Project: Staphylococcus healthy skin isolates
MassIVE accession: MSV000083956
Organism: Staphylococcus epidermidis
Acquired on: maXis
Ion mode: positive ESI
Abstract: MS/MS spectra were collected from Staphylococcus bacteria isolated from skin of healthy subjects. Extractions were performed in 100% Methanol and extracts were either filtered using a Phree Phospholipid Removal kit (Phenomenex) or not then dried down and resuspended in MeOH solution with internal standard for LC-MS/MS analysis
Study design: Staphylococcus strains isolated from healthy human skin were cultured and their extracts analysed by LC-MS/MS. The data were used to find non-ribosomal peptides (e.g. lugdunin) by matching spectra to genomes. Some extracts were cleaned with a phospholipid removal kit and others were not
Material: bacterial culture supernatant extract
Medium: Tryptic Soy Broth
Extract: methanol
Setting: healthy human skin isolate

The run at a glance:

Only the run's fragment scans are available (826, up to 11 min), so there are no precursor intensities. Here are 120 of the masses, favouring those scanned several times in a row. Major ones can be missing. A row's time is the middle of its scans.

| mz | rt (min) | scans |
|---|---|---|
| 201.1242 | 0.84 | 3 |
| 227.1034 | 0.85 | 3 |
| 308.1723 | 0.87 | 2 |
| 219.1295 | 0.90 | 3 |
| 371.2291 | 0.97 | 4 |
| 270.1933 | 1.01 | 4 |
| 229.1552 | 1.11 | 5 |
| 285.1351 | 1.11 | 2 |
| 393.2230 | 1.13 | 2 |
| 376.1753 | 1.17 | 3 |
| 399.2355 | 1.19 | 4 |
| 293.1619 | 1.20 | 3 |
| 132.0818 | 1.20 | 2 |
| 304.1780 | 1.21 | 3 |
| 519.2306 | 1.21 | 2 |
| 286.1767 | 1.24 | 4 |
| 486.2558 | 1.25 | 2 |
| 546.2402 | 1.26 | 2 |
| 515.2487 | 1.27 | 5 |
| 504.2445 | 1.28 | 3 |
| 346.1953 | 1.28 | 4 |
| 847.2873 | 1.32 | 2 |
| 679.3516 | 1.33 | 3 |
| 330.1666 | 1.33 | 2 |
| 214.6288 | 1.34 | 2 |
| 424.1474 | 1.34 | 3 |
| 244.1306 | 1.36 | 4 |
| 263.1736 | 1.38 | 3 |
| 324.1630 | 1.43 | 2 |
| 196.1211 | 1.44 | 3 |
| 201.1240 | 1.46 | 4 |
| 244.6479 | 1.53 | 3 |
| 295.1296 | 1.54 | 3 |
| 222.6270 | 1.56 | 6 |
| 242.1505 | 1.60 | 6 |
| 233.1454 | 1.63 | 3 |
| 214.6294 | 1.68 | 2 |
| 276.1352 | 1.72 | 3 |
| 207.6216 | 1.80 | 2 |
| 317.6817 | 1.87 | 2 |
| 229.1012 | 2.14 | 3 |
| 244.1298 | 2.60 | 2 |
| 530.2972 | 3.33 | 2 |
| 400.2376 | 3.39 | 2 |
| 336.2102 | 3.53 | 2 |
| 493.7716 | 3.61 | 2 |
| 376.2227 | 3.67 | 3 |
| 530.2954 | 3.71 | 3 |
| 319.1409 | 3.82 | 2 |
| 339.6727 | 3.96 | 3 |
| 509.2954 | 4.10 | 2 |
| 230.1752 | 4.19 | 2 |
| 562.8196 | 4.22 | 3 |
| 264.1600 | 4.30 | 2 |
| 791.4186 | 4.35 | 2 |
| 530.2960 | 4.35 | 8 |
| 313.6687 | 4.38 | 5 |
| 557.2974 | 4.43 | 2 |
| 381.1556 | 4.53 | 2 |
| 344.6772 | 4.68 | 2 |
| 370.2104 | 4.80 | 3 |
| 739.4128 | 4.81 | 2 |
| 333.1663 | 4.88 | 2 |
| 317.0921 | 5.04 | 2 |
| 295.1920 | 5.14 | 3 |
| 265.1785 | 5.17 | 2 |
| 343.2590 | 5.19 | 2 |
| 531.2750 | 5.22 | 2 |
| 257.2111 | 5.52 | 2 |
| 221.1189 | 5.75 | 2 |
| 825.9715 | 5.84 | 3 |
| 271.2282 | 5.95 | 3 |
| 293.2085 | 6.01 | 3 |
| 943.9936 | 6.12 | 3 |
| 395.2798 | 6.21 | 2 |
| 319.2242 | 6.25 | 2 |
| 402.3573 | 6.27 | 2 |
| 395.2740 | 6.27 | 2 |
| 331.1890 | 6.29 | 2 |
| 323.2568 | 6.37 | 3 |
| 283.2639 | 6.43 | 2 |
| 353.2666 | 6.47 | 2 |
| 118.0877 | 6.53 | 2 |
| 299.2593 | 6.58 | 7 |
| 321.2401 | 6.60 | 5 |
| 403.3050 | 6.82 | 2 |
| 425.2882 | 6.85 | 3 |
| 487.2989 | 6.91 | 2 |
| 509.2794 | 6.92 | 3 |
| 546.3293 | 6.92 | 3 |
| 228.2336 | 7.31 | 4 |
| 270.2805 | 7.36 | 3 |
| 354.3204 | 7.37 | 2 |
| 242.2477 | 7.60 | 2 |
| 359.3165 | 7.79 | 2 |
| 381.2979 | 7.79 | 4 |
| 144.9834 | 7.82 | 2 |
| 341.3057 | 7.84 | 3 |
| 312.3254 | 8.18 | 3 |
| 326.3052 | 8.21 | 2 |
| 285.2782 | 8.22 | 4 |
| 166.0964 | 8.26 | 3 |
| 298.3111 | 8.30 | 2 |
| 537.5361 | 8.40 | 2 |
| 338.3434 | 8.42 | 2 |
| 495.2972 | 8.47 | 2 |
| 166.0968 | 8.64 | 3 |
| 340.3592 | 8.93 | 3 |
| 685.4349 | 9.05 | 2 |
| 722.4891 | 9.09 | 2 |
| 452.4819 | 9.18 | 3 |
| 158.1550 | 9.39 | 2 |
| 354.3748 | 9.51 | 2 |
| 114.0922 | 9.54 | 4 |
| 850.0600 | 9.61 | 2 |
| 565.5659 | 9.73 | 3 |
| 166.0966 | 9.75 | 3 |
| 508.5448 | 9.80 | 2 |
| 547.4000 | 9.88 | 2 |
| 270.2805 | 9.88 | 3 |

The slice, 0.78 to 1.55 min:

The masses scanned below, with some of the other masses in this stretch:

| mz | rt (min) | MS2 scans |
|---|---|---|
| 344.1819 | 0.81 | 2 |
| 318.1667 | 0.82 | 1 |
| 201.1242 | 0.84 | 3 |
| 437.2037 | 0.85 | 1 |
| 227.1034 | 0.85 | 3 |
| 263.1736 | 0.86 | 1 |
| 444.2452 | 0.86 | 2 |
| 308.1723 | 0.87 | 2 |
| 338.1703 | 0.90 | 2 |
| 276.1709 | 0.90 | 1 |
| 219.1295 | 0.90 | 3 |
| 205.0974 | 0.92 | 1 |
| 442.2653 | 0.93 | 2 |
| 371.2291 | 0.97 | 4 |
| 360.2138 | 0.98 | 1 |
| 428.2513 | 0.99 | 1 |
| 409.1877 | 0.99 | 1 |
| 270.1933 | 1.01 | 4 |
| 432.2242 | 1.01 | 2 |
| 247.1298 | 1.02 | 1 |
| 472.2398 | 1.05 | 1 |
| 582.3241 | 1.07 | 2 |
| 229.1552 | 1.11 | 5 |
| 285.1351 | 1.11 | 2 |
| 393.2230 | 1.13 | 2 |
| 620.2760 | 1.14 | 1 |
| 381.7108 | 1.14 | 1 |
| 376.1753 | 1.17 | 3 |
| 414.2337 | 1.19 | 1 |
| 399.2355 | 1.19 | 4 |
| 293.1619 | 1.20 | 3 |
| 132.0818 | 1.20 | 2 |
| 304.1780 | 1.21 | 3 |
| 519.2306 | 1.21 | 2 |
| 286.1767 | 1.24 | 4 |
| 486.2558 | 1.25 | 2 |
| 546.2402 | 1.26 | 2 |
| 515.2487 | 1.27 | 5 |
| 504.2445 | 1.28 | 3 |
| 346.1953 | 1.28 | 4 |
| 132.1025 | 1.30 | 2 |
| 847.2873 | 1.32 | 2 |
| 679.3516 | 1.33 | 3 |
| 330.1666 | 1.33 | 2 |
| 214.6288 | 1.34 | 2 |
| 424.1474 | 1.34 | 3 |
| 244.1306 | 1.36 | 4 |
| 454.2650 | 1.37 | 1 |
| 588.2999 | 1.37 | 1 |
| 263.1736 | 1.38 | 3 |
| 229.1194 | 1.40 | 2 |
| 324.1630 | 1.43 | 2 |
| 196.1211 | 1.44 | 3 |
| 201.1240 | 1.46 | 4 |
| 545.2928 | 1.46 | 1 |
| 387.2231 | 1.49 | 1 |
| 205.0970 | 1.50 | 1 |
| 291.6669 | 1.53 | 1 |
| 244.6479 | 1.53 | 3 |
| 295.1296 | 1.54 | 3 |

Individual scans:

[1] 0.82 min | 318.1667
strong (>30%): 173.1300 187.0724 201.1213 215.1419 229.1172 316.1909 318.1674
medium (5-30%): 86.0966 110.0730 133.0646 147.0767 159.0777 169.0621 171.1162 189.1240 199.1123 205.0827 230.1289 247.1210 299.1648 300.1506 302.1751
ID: Likely formula C13H23N3O6 ([M+H]+, ion C13H24N3O6+). (p = 0.95).
Peaks:
86.0966: C5H12N+
133.0646: C9H9O+
147.0767: C5H11N2O3+
159.0777: C6H11N2O3+
169.0621: C7H9N2O3+
173.1300: C8H17N2O2+
187.0724: C7H11N2O4+
189.1240: C8H17N2O3+
201.1213: C9H17N2O3+
205.0827: C7H13N2O5+
229.1172: C10H17N2O4+
318.1674: C13H24N3O6+ (precursor)

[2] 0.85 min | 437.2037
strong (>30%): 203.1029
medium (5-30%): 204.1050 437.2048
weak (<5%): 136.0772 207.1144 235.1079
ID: Likely formula C20H28N4O7 ([M+H]+, ion C20H29N4O7+). (p = 0.94).
Possible structures for C20H28N4O7 [M+H]+ (probability):
CC(N)C(=O)NC(Cc1ccc(O)cc1)C(=O)N1CCCC1C(=O)NC(CO)C(=O)O (in silico) (21%)
not listed (79%)
Peaks:
203.1029: C8H15N2O4+
235.1079: C12H15N2O3+
437.2048: C20H29N4O7+ (precursor)

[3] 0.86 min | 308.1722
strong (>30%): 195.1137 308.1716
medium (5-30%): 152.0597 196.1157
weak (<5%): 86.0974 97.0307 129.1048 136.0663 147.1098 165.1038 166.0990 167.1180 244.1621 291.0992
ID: Best ion formula, uncertain: C14H22N5O3+. A better scan would help confirm this. (p = 0.75).
Peaks:
86.0974: C5H12N+
165.1038: C9H13N2O+
167.1180: C9H15N2O+
195.1137: C10H15N2O2+

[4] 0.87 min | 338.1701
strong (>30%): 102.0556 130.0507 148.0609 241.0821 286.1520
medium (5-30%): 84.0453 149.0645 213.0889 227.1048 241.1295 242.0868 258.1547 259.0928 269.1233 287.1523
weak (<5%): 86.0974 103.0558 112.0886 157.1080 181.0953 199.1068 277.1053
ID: Small ions: 102.0556 C4H8NO2+, 84.0453 C4H6NO+. Ranked ion formulas (unconfirmed): C16H24N3O5+ 0.17. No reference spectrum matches.

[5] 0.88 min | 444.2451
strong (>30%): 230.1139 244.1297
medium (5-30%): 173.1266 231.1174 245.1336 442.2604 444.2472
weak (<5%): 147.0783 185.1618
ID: Likely formula C19H33N5O7 ([M+H]+, ion C19H34N5O7+). (p = 0.95).
Possible structures for C19H33N5O7 [M+H]+ (probability):
CCC(C)C(NC(=O)C(N)CO)C(=O)N1CCCC1C(=O)NC(CCC(N)=O)C(=O)O (in silico) (9%)
CC(C)CC(NC(=O)C(N)CO)C(=O)N1CCCC1C(=O)NC(CCC(N)=O)C(=O)O (in silico) (6%)
not listed (85%)
Peaks:
230.1139: C9H16N3O4+
244.1297: C10H18N3O4+
444.2472: C19H34N5O7+ (precursor)

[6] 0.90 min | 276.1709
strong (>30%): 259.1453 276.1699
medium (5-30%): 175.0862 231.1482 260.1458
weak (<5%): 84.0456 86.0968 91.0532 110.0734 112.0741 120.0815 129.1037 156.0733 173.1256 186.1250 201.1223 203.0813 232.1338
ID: The ion is C15H22N3O2+. (p = 0.99).
Possible structures for C15H21N3O2 [M+H]+ (probability):
3-(4-aminobutyl)-6-benzylpiperazine-2,5-dione, NCCCCC1NC(=O)C(Cc2ccccc2)NC1=O (39%)
not listed (61%)
Peaks:
86.0968: C5H12N+
120.0815: C8H10N+
129.1037: C6H13N2O+
175.0862: C10H11N2O+
203.0813: C11H11N2O2+
231.1482: C14H19N2O+
259.1453: C15H19N2O2+
276.1699: C15H22N3O2+ (precursor)

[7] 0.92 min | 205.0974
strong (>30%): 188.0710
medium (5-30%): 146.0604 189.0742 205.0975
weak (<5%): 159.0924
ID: Likely Tryptophan, NC(Cc1c[nH]c2ccccc12)C(=O)O (C11H12N2O2, [M+H]+). (p = 0.78).
Possible structures for C11H12N2O2 [M+H]+ (probability):
Tryptophan, NC(Cc1c[nH]c2ccccc12)C(=O)O (78%)
not listed (22%)
Peaks:
146.0604: C9H8NO+
188.0710: C11H10NO2+
205.0975: C11H13N2O2+ (precursor)

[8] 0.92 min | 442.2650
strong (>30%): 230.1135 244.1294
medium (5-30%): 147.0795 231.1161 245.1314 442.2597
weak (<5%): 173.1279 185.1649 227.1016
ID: Likely formula C20H35N5O6 ([M+H]+, ion C20H36N5O6+). (p = 0.94).
Possible structures for C20H35N5O6 [M+H]+ (probability):
CCC(C)C(N)C(=O)NC(C(=O)N1CCCC1C(=O)NC(CC(N)=O)C(=O)O)C(C)C (in silico) (8%)
CC(C)CC(N)C(=O)NC(C(=O)N1CCCC1C(=O)NC(CC(N)=O)C(=O)O)C(C)C (in silico) (4%)
not listed (88%)
Peaks:
147.0795: C10H11O+
227.1016: C10H15N2O4+
230.1135: C9H16N3O4+
244.1294: C10H18N3O4+

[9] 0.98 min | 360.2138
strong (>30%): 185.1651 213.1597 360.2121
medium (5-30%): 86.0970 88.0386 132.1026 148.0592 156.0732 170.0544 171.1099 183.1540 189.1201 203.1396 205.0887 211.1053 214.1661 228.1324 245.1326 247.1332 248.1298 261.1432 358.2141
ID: Likely formula C16H29N3O6 ([M+H]+, ion C16H30N3O6+). (p = 0.94).
Possible structures for C16H29N3O6 [M+H]+ (probability):
Leu-Val-Glu, CC(C)CC(N)C(=O)NC(C(=O)NC(CCC(=O)O)C(=O)O)C(C)C (7%)
Val-Leu-Glu, CC(C)CC(NC(=O)C(N)C(C)C)C(=O)NC(CCC(=O)O)C(=O)O (5%)
not listed (88%)
Peaks:
86.0970: C5H12N+
88.0386: C3H6NO2+
132.1026: C6H14NO2+
148.0592: C5H10NO4+
170.0544: C6H8N3O3+
185.1651: C10H21N2O+
203.1396: C9H19N2O3+
213.1597: C11H21N2O2+
228.1324: C10H18N3O3+
247.1332: C15H19O3+
248.1298: C14H18NO3+
261.1432: C11H21N2O5+
360.2121: C16H30N3O6+ (precursor)

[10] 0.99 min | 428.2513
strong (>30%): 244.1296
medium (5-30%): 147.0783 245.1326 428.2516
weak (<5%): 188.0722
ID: Likely formula C19H33N5O6 ([M+H]+, ion C19H34N5O6+). (p = 0.98). Likely class: Polypeptides.
Possible structures for C19H33N5O6 [M+H]+ (probability):
CCC(C)C(NC(=O)C(C)N)C(=O)N1CCCC1C(=O)NC(CCC(N)=O)C(=O)O (in silico) (14%)
CC(C)CC(NC(=O)C(C)N)C(=O)N1CCCC1C(=O)NC(CCC(N)=O)C(=O)O (in silico) (9%)
not listed (77%)
Peaks:
244.1296: C10H18N3O4+
428.2516: C19H34N5O6+ (precursor)

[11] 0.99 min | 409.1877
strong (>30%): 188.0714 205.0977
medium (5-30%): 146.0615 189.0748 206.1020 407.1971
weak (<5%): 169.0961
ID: Elutes with scan 7, and the two masses fit one molecule, C11H12N2O2, as [M+H]+ there and [2M+H]+ here. The ion is then C22H25N4O4+.
Peaks:
146.0615: C9H8NO+
188.0714: C11H10NO2+
205.0977: C11H13N2O2+

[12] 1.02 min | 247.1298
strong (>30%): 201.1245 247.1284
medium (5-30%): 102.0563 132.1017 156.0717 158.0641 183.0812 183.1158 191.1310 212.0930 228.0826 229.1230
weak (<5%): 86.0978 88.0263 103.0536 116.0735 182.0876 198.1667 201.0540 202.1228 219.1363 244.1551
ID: Best ion formula, uncertain: C10H19N2O5+. Another ion of the same compound would help confirm this.

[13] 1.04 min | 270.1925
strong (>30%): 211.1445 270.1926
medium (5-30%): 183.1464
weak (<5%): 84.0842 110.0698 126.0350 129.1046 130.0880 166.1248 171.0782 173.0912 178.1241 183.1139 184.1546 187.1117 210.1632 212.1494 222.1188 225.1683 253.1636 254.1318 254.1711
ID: Likely formula C12H23N5O2 ([M+H]+, ion C12H24N5O2+). (p = 0.93).
Possible structures for C12H23N5O2 [M+H]+ (probability):
cyclo(L-Leu-Arg), CC(C)CC1NC(=O)C(CCCNC(=N)N)NC1=O (36%)
CCC(C)C1NC(=O)C(CCCNC(=N)N)NC1=O (in silico) (8%)
not listed (56%)
Peaks:
110.0698: C5H8N3+
183.1139: C9H15N2O2+
184.1546: C8H18N5+
211.1445: C11H19N2O2+
225.1683: C11H21N4O+
253.1636: C12H21N4O2+
270.1926: C12H24N5O2+ (precursor)

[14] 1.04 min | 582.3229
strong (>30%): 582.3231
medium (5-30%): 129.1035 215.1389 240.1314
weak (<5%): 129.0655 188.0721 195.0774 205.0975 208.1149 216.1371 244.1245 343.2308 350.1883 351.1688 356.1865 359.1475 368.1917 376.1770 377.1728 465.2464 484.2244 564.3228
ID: Likely formula C26H43N7O8 ([M+H]+, ion C26H44N7O8+). (p = 0.93).
Possible structures for C26H43N7O8 [M+H]+ (probability):
CC(C)C(NC(=O)C1CCCN1C(=O)C(CCCCN)NC(=O)C(CCC(N)=O)NC(=O)C1CCC(=O)N1)C(=O)O (in silico) (17%)
not listed (83%)
Peaks:
129.0655: C5H9N2O2+
129.1035: C6H13N2O+
188.0721: C11H10NO2+
195.0774: C9H11N2O3+
205.0975: C11H13N2O2+
215.1389: C10H19N2O3+
216.1371: C14H18NO+
244.1245: C5H18N5O6+
351.1688: C16H23N4O5+
376.1770: C20H26NO6+
484.2244: C23H30N7O5+
582.3231: C26H44N7O8+ (precursor)

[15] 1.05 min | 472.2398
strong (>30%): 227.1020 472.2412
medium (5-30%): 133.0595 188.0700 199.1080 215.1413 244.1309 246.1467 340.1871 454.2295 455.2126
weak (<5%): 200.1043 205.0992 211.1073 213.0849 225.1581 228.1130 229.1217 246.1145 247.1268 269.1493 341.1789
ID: Precursor loses NH3 to 455.2126, H2O to 454.2295. Ranked ion formulas (unconfirmed): C25H34N3O6+ 0.34. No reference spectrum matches.

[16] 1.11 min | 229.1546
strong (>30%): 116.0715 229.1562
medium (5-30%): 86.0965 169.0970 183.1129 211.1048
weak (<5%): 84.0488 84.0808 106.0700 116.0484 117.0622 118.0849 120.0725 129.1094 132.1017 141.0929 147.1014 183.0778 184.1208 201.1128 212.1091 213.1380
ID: Likely formula C11H20N2O3 ([M+H]+, ion C11H21N2O3+). (p = 0.93).
Peaks:
84.0808: C5H10N+
86.0965: C5H12N+
116.0484: C8H6N+
116.0715: C5H10NO2+
118.0849: C5H12NO2+
132.1017: C6H14NO2+
147.1014: C7H15O3+
169.0970: C8H13N2O2+
183.1129: C9H15N2O2+
229.1562: C11H21N2O3+ (precursor)

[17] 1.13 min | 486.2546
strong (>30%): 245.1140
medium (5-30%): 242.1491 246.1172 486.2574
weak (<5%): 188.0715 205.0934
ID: The ion is C21H36N5O8+. (p = 1.00).
Peaks:
242.1491: C11H20N3O3+
486.2574: C21H36N5O8+ (precursor)

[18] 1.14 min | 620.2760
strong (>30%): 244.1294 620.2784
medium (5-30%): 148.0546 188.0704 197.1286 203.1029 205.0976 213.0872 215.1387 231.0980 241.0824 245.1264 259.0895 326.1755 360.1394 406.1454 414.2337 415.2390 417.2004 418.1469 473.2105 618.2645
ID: Comes out with scan 14, and together they fit one molecule, C26H43N7O8, as [M+H]+ there and [M+K]+ here. Going by this scan only: Likely formula C25H41N5O13 ([M+H]+, ion C25H42N5O13+). (p = 0.85). Likely class: Polypeptides. A better scan would help confirm this.
Peaks:
188.0704: C11H10NO2+
197.1286: C10H17N2O2+
203.1029: C8H15N2O4+
205.0976: C11H13N2O2+
213.0872: C9H13N2O4+
215.1387: C10H19N2O3+
231.0980: C9H15N2O5+
241.0824: C10H13N2O5+
244.1294: C10H18N3O4+
326.1755: C20H24NO3+
418.1469: C16H24N3O10+
620.2784: C25H42N5O13+ (precursor)

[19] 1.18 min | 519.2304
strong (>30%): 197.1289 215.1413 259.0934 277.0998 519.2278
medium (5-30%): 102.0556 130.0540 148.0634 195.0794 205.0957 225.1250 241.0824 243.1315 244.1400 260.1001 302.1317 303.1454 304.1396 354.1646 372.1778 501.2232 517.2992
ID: Likely formula C21H34N4O11 ([M+H]+, ion C21H35N4O11+). (p = 0.95).
Peaks:
102.0556: C4H8NO2+
195.0794: C14H11O+
197.1289: C10H17N2O2+
205.0957: C11H13N2O2+
241.0824: C10H13N2O5+
303.1454: C14H23O7+
304.1396: C13H22NO7+
354.1646: C16H24N3O6+
372.1778: C16H26N3O7+
501.2232: C21H33N4O10+
519.2278: C21H35N4O11+ (precursor)

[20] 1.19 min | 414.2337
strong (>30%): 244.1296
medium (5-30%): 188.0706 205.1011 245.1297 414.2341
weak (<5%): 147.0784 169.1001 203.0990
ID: Likely formula C18H31N5O6 ([M+H]+, ion C18H32N5O6+). (p = 0.96).
Possible structures for C18H31N5O6 [M+H]+ (probability):
CC(N)C(=O)NC(C(=O)N1CCCC1C(=O)NC(CCC(N)=O)C(=O)O)C(C)C (in silico) (6%)
CCC(C)C(NC(=O)CN)C(=O)N1CCCC1C(=O)NC(CCC(N)=O)C(=O)O (in silico) (6%)
CC(C)CC(NC(=O)CN)C(=O)N1CCCC1C(=O)NC(CCC(N)=O)C(=O)O (in silico) (4%)
not listed (84%)
Peaks:
188.0706: C11H10NO2+
244.1296: C10H18N3O4+
414.2341: C18H32N5O6+ (precursor)

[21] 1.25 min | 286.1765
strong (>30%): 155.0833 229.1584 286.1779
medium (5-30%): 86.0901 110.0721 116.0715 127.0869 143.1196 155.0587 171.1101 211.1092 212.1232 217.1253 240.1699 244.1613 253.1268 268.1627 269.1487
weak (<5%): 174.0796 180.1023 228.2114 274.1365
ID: Best ion formula, uncertain: C13H24N3O4+. A better scan would help confirm this.

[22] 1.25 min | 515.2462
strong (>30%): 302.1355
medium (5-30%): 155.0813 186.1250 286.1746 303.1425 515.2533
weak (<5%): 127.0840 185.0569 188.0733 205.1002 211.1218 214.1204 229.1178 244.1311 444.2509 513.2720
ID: Likely formula C21H34N6O9 ([M+H]+, ion C21H35N6O9+). (p = 0.89).
Possible structures for C21H34N6O9 [M+H]+ (probability):
CC(C)C(NC(=O)C(N)CC(N)=O)C(=O)N1CCCC1C(=O)NCC(=O)NC(CCC(=O)O)C(=O)O (in silico) (13%)
not listed (87%)
Peaks:
155.0813: C7H11N2O2+
205.1002: C16H13+

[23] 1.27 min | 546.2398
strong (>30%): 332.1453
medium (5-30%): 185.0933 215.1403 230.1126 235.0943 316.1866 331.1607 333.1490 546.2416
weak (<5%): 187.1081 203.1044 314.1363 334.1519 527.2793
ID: Likely formula C22H35N5O11 ([M+H]+, ion C22H36N5O11+). (p = 0.98). Likely class: Polypeptides.
Possible structures for C22H35N5O11 [M+H]+ (probability):
CC(C)C(NC(=O)C(N)CC(=O)O)C(=O)N1CCCC1C(=O)NC(CO)C(=O)NC(CCC(=O)O)C(=O)O (in silico) (11%)
CC(C)C(N)C(=O)NC(CC(=O)O)C(=O)N1CCCC1C(=O)NC(CO)C(=O)NC(CCC(=O)O)C(=O)O (in silico) (4%)
not listed (85%)
Peaks:
185.0933: C8H13N2O3+
187.1081: C8H15N2O3+
230.1126: C9H16N3O4+

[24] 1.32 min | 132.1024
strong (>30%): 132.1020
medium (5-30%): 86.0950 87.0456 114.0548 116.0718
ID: Likely formula C6H13NO2 ([M+H]+, ion C6H14NO2+). (p = 0.94).
Possible structures for C6H13NO2 [M+H]+ (probability):
2-(ethylamino)-2-methylpropanoic acid, CCNC(C)(C)C(=O)O (7%)
Isoleucine, CCC(C)C(N)C(=O)O (4%)
butylaminomethyl formate, CCCCNCOC=O (4%)
not listed (85%)
Peaks:
86.0950: C5H12N+
87.0456: C4H7O2+
116.0718: C5H10NO2+
132.1020: C6H14NO2+ (precursor)

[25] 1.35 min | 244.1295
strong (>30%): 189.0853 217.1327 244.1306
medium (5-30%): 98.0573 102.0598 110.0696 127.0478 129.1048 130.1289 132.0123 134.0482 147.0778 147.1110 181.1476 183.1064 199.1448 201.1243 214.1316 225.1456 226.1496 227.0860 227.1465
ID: Precursor loses HNCO to 201.1243. Small ions: 147.1110 C6H15N2O2+. Formula: undetermined. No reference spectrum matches.

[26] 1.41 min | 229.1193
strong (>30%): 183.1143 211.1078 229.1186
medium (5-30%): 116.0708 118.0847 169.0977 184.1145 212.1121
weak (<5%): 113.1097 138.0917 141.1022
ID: Likely formula C10H16N2O4 ([M+H]+, ion C10H17N2O4+). (p = 0.89).
Possible structures for C10H16N2O4 [M+H]+ (probability):
Pyroglutamylvaline, CC(C)C(NC(=O)C1CCC(=O)N1)C(=O)O (30%)
3-(3,6-dioxo-5-propan-2-ylpiperazin-2-yl)propanoic acid, CC(C)C1NC(=O)C(CCC(=O)O)NC1=O (11%)
not listed (59%)
Peaks:
116.0708: C5H10NO2+
118.0847: C5H12NO2+
141.1022: C7H13N2O+
169.0977: C8H13N2O2+
183.1143: C9H15N2O2+
211.1078: C10H15N2O3+
229.1186: C10H17N2O4+ (precursor)

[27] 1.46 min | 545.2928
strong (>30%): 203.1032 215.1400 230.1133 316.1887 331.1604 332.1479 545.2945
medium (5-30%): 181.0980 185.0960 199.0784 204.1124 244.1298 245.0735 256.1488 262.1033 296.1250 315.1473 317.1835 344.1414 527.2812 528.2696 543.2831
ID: Likely formula C23H40N6O9 ([M+H]+, ion C23H41N6O9+). (p = 0.95).
Possible structures for C23H40N6O9 [M+H]+ (probability):
CC(C)C(NC(=O)C1CCCN1C(=O)C(NC(=O)C(CCC(N)=O)NC(=O)C(N)C(C)O)C(C)O)C(=O)O (in silico) (11%)
CCC(C)C(N)C(=O)NC(C(=O)NC(C(=O)NC(CC(N)=O)C(=O)N1CCCC1C(=O)O)C(C)O)C(C)O (9%)
not listed (80%)
Peaks:
181.0980: C9H13N2O2+
185.0960: C13H13O+
204.1124: C11H14N3O+
215.1400: C10H19N2O3+
230.1133: C9H16N3O4+
244.1298: C10H18N3O4+
256.1488: C8H22N3O6+
262.1033: C9H16N3O6+
315.1473: C9H23N4O8+
332.1479: C13H22N3O7+
527.2812: C23H39N6O8+
528.2696: C23H38N5O9+
545.2945: C23H41N6O9+ (precursor)

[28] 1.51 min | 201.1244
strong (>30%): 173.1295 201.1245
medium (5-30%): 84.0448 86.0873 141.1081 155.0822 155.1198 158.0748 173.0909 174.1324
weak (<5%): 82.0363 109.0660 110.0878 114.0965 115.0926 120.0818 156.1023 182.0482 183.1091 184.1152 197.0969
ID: Best ion formula, uncertain: C9H17N2O3+. A better scan would help confirm this. (p = 0.73).
Possible structures for C9H16N2O3 [M+H]+ (probability):
CC(C)CC1N=C(O)C(CO)N=C1O (10%)
Cyclo-(Ile-Ser), CCC(C)C1NC(=O)C(CO)NC1=O (5%)
4-butan-2-yl-2-methyl-5-oxoimidazolidine-2-carboxylic acid, CCC(C)C1NC(C)(C(=O)O)NC1=O (4%)
not listed (81%)
Peaks:
84.0448: C4H6NO+
109.0660: C7H9O+
120.0818: C8H10N+
155.0822: C7H11N2O2+
156.1023: C8H14NO2+
173.0909: C7H13N2O3+
173.1295: C8H17N2O2+
201.1245: C9H17N2O3+ (precursor)

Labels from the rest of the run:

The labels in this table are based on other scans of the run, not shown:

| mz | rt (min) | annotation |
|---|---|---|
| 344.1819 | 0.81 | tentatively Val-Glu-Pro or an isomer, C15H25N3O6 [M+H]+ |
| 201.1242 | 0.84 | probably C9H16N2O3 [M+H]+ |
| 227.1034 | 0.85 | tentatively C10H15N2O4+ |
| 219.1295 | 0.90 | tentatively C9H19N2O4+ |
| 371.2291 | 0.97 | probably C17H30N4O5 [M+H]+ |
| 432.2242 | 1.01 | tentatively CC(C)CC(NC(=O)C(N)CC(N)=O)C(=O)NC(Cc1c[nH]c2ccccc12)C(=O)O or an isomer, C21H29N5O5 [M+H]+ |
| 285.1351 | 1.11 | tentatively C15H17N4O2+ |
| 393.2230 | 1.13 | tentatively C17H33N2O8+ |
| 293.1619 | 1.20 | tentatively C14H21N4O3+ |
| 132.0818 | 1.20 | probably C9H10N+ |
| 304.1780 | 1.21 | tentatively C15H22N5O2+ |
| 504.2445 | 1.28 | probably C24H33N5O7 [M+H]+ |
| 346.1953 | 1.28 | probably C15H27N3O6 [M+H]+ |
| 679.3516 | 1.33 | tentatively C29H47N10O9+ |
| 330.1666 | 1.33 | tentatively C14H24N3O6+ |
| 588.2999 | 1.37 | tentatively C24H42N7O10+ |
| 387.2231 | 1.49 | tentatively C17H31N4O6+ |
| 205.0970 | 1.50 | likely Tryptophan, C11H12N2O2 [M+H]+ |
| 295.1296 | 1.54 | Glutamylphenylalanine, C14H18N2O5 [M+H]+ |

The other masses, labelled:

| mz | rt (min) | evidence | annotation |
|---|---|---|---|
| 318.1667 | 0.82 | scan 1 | probably C13H23N3O6 [M+H]+ |
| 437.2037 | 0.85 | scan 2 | probably C20H28N4O7 [M+H]+ |
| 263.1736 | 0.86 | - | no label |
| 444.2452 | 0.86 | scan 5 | probably C19H33N5O7 [M+H]+ |
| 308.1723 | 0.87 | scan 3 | tentatively C14H22N5O3+ |
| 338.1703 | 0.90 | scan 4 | no label |
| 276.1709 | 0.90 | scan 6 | C15H22N3O2+ |
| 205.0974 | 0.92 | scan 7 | likely Tryptophan, C11H12N2O2 [M+H]+ |
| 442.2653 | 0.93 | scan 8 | probably C20H35N5O6 [M+H]+ |
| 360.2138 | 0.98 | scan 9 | probably C16H29N3O6 [M+H]+ |
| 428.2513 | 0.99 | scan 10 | probably C19H33N5O6 [M+H]+ |
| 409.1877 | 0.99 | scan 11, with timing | probably [2M+H]+ of the molecule that gives 205.0974 (likely Tryptophan) |
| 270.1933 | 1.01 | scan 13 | probably C12H23N5O2 [M+H]+ |
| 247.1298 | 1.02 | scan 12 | tentatively C10H19N2O5+ |
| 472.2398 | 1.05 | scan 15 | no label |
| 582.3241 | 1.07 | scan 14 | probably C26H43N7O8 [M+H]+ |
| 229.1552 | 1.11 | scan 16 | probably C11H20N2O3 [M+H]+ |
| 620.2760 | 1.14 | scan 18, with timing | probably C25H41N5O13 [M+H]+, though it may just be [M+K]+ of the molecule that gives 582.3241 (C26H43N7O8) |
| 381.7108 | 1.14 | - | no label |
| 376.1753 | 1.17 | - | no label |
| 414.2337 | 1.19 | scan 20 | probably C18H31N5O6 [M+H]+ |
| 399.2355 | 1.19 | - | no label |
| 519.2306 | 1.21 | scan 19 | probably C21H34N4O11 [M+H]+ |
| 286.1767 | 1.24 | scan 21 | tentatively C13H24N3O4+ |
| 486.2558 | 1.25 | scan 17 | C21H36N5O8+ |
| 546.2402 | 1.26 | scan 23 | probably C22H35N5O11 [M+H]+ |
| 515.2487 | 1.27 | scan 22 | probably C21H34N6O9 [M+H]+ |
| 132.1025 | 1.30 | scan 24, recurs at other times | probably C6H13NO2 [M+H]+ (perhaps background, or a peak's tail) |
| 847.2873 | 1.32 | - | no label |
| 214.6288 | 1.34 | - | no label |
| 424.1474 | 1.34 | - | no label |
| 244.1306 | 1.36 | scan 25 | no label |
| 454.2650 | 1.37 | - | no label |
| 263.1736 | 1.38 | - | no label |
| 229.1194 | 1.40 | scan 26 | probably C10H16N2O4 [M+H]+ |
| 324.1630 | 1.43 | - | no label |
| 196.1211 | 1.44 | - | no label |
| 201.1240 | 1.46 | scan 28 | tentatively C9H17N2O3+ |
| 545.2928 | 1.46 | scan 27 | probably C23H40N6O9 [M+H]+ |
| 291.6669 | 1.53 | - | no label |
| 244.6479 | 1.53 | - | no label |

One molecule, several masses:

- At 0.92 min, 2 masses probably come from one molecule, likely Tryptophan (C11H12N2O2): 205.0974 [M+H]+ and 409.1877 [2M+H]+.